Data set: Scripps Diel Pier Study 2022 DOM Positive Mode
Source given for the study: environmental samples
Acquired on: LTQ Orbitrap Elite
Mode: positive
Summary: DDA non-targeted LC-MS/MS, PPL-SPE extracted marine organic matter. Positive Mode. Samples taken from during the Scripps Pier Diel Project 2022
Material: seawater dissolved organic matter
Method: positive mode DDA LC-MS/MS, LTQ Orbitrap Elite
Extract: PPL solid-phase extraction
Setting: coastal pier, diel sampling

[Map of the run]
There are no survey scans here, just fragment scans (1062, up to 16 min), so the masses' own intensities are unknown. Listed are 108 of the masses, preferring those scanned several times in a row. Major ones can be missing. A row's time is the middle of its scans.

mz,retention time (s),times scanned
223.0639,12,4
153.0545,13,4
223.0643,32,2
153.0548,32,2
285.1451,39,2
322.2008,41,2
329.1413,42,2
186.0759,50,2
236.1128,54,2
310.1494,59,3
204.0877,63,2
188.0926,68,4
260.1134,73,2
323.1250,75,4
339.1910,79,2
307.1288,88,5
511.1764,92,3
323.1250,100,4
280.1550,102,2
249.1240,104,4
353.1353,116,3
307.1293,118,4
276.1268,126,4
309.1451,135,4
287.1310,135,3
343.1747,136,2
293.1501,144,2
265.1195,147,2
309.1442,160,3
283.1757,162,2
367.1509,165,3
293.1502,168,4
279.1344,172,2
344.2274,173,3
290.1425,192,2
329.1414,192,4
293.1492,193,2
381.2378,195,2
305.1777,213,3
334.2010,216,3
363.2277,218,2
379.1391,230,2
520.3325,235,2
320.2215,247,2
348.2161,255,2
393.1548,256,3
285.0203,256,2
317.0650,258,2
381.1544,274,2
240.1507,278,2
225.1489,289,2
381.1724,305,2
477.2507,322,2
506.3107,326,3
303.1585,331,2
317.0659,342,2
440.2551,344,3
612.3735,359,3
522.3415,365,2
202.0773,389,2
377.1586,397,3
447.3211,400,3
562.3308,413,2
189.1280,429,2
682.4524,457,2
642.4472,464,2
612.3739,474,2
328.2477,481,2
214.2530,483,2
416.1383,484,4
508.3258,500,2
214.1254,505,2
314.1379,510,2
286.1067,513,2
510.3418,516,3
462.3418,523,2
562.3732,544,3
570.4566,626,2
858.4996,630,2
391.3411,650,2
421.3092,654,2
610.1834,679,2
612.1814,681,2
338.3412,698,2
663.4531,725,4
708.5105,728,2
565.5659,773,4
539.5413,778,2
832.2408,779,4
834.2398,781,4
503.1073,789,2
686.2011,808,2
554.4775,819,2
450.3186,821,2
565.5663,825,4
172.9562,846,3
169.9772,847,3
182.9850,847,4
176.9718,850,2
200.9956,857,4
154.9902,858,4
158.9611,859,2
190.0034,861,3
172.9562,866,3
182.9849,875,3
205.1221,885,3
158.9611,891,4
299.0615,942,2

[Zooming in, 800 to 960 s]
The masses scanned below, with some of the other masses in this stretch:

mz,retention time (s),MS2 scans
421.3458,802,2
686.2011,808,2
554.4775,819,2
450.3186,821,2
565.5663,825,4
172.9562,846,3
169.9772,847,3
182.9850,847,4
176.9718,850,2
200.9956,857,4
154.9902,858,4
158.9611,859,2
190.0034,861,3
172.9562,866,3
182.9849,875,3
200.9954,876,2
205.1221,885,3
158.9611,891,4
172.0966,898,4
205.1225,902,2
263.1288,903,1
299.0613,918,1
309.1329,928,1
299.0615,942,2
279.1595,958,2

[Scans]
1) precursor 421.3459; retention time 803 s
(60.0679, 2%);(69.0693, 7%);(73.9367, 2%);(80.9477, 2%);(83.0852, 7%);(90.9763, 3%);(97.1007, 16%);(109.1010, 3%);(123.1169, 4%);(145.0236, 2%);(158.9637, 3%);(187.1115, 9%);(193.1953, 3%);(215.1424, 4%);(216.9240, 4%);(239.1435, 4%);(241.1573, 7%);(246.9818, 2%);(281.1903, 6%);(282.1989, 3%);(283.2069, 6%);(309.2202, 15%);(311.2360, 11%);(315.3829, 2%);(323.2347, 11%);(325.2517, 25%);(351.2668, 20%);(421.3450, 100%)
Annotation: Ion formula C30H45O+; adduct and structure open. Confidence 0.93.
Peaks: 69.0693: C5H9+; 83.0852: C6H11+; 97.1007: C7H13+; 109.1010: C8H13+; 123.1169: C9H15+; 187.1115: C13H15O+; 215.1424: C15H19O+; 241.1573: C17H21O+ (C13H24 lost); 309.2202: C22H29O+ (C8H16 lost); 311.2360: C22H31O+ (C8H14 lost); 323.2347: C23H31O+ (C7H14 lost); 325.2517: C23H33O+ (C7H12 lost); 351.2668: C25H35O+ (C5H10 lost); 421.3450: C30H45O+ precursor

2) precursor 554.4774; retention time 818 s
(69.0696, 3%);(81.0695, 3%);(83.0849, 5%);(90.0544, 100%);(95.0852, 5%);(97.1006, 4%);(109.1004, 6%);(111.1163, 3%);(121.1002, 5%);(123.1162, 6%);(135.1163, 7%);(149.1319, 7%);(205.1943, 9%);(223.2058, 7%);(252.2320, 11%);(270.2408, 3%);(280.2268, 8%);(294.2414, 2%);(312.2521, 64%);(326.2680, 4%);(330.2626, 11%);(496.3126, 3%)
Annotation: Likely formula C33H63NO5 ([M+H]+, ion C33H64NO5+). Confidence 0.99. Likely class: Carboxylic acids and derivatives.
Candidates for C33H63NO5 [M+H]+, with the chance of each: COC(=O)CNC(=O)CC(CCCCCCCCCC(C)C)OC(=O)CCCCCCCCCCCC(C)C (in silico), p=0.21; something else, p=0.79
Peaks: 83.0849: C6H11+; 90.0544: C3H8NO2+; 95.0852: C7H11+; 109.1004: C8H13+; 121.1002: C9H13+; 123.1162: C9H15+; 135.1163: C10H15+; 149.1319: C11H17+; 205.1943: C15H25+; 252.2320: C16H30NO+; 280.2268: C17H30NO2+; 312.2521: C18H34NO3+; 330.2626: C18H36NO4+

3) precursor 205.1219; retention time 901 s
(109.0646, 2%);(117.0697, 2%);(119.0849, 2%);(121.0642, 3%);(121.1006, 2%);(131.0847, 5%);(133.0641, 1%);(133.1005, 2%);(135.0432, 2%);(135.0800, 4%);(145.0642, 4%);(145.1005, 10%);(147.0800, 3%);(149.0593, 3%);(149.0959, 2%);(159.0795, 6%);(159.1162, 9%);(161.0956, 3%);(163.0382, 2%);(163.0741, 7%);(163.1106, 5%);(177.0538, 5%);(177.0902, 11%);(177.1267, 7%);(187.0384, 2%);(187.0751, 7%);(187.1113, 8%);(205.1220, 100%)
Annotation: Ion formula C13H17O2+; adduct and structure open. Confidence 1.00.
Peaks: 109.0646: C7H9O+ (C6H8O lost); 117.0697: C9H9+ (C4H8O2 lost); 119.0849: C9H11+ (C4H6O2 lost); 121.0642: C8H9O+ (C5H8O lost); 121.1006: C9H13+ (C4H4O2 lost); 131.0847: C10H11+ (C3H6O2 lost); 133.0641: C9H9O+ (C4H8O lost); 133.1005: C10H13+ (C3H4O2 lost); 135.0432: C8H7O2+ (C5H10 lost); 135.0800: C9H11O+ (C4H6O lost); 145.0642: C10H9O+ (C3H8O lost); 145.1005: C11H13+ (C2H4O2 lost); 147.0800: C10H11O+ (C3H6O lost); 149.0593: C9H9O2+ (C4H8 lost); 149.0959: C10H13O+ (C3H4O lost); 159.0795: C11H11O+ (C2H6O lost); 159.1162: C12H15+ (CH2O2 lost); 161.0956: C11H13O+ (C2H4O lost); 163.0741: C10H11O2+ (C3H6 lost); 163.1106: C11H15O+ (C2H2O lost); 177.0902: C11H13O2+ (C2H4 lost); 177.1267: C12H17O+ (CO lost); 187.1113: C13H15O+ (H2O lost); 205.1220: C13H17O2+ precursor

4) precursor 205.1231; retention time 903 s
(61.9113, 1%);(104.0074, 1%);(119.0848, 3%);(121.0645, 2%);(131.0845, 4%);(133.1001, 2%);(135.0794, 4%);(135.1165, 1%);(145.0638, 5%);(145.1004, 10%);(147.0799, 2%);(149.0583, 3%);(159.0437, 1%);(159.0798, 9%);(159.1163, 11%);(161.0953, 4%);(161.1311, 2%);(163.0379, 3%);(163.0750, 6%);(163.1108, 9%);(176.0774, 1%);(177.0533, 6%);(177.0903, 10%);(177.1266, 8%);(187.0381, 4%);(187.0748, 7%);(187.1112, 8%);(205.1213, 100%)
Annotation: Ion formula C13H17O2+; adduct and structure open. Confidence 1.00.
Peaks: 119.0848: C9H11+ (C4H6O2 lost); 121.0645: C8H9O+ (C5H8O lost); 131.0845: C10H11+ (C3H6O2 lost); 133.1001: C10H13+ (C3H4O2 lost); 135.0794: C9H11O+ (C4H6O lost); 135.1165: C10H15+ (C3H2O2 lost); 145.0638: C10H9O+ (C3H8O lost); 145.1004: C11H13+ (C2H4O2 lost); 147.0799: C10H11O+ (C3H6O lost); 149.0583: C9H9O2+ (C4H8 lost); 159.0798: C11H11O+ (C2H6O lost); 159.1163: C12H15+ (CH2O2 lost); 161.0953: C11H13O+ (C2H4O lost); 161.1311: C12H17+ (CO2 lost); 163.0750: C10H11O2+ (C3H6 lost); 163.1108: C11H15O+ (C2H2O lost); 177.0903: C11H13O2+ (C2H4 lost); 177.1266: C12H17O+ (CO lost); 187.1112: C13H15O+ (H2O lost); 205.1213: C13H17O2+ precursor

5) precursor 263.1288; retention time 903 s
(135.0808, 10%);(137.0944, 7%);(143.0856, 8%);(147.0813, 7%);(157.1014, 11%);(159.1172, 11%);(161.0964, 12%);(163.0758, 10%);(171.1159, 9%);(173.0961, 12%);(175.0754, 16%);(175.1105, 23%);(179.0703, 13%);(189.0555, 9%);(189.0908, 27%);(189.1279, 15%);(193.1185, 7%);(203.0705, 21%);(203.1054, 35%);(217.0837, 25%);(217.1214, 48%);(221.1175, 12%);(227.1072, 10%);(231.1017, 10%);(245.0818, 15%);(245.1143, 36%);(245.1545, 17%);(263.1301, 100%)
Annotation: Precursor loses CH4O to 231.1017, 2 H2O to 227.1072, C2H2O to 221.1175, C2H2O3 to 189.1279. Low-mass fragments fit 171.1159 C13H15+. Formula: undetermined. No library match.

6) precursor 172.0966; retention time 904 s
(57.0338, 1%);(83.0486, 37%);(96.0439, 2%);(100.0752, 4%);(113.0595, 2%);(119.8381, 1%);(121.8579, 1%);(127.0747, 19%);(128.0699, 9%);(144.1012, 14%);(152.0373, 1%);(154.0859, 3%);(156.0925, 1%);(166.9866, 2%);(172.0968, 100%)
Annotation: Tentative composition C8H14NO3+. Confidence 0.85.
Peaks: 83.0486: C5H7O+ (C3H7NO2 lost); 96.0439: C5H6NO+ (C3H8O2 lost); 100.0752: C5H10NO+ (C3H4O2 lost); 113.0595: C6H9O2+ (C2H5NO lost); 127.0747: C7H11O2+ (CH3NO lost); 128.0699: C6H10NO2+ (C2H4O lost); 144.1012: C7H14NO2+ (CO lost); 154.0859: C8H12NO2+ (H2O lost); 172.0968: C8H14NO3+ precursor

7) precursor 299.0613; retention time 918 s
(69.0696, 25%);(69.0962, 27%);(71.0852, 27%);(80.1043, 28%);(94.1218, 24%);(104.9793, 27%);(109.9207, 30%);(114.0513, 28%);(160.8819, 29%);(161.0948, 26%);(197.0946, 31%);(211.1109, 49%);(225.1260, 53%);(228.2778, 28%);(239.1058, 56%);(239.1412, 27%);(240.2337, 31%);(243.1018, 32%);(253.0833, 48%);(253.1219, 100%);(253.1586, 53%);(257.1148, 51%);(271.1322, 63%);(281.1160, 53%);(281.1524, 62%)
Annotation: Low-mass fragments fit 71.0852 C5H11+, 69.0696 C5H9+. Formula: undetermined. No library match.

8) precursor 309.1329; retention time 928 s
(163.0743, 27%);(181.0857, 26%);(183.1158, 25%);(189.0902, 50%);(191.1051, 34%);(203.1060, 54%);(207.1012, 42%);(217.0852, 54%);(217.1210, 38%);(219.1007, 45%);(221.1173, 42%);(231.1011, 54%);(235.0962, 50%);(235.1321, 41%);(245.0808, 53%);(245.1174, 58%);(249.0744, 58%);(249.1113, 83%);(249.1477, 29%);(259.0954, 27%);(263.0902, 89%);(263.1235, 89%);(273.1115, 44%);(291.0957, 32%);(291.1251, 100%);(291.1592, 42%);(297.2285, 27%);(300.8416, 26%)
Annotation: Precursor loses 2 H2O to 273.1115, C2H6O to 263.0902, C2H4O2 to 249.1113, CH2O2 + H2O to 245.1174. Formula: undetermined. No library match.

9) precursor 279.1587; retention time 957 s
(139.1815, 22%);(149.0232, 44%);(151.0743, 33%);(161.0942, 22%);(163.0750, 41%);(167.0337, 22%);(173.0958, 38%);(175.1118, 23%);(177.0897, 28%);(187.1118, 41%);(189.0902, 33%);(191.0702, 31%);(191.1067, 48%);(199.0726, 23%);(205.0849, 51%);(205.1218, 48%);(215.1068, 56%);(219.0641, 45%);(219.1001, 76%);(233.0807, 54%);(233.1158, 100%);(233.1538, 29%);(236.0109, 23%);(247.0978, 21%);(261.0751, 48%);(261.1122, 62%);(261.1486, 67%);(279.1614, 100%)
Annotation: Likely formula C16H22O4 ([M+H]+, ion C16H23O4+). Confidence 0.99.
Candidates for C16H22O4 [M+H]+, with the chance of each: Dibutyl phthalate, CCCCOC(=O)c1ccccc1C(=O)OCCCC, p=0.15; something else, p=0.85
Peaks: 149.0232: C8H5O3+ (C8H18O lost); 151.0743: C9H11O2+ (C7H12O2 lost); 163.0750: C10H11O2+ (C6H12O2 lost); 167.0337: C8H7O4+ (C8H16 lost); 173.0958: C12H13O+ (C4H10O3 lost); 175.1118: C12H15O+ (C4H8O3 lost); 177.0897: C11H13O2+ (C5H10O2 lost); 187.1118: C13H15O+ (C3H8O3 lost); 189.0902: C12H13O2+ (C4H10O2 lost); 191.0702: C11H11O3+ (C5H12O lost); 191.1067: C12H15O2+ (C4H8O2 lost); 205.0849: C12H13O3+ (C4H10O lost); 205.1218: C13H17O2+ (C3H6O2 lost); 219.1001: C13H15O3+ (C3H8O lost); 233.1158: C14H17O3+ (C2H6O lost)

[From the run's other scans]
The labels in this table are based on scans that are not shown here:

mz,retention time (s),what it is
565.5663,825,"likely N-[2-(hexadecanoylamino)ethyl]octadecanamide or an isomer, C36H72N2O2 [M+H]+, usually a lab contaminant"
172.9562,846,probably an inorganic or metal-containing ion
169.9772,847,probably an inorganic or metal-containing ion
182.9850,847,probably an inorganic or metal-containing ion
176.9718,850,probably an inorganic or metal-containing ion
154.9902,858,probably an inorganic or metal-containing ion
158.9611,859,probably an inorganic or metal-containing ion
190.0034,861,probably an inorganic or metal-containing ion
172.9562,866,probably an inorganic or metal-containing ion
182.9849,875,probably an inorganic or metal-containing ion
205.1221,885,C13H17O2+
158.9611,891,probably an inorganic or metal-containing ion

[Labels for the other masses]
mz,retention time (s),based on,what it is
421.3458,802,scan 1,C30H45O+
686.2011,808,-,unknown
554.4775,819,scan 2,probably C33H63NO5 [M+H]+
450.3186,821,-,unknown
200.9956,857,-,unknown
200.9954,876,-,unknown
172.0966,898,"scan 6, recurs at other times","tentatively C8H14NO3+ (perhaps background, or a peak's tail)"
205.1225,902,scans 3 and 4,C13H17O2+
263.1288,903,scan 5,unknown
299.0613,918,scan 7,unknown
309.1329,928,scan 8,unknown
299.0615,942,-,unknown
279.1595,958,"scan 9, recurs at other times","probably C16H22O4 [M+H]+ (perhaps background, or a peak's tail)"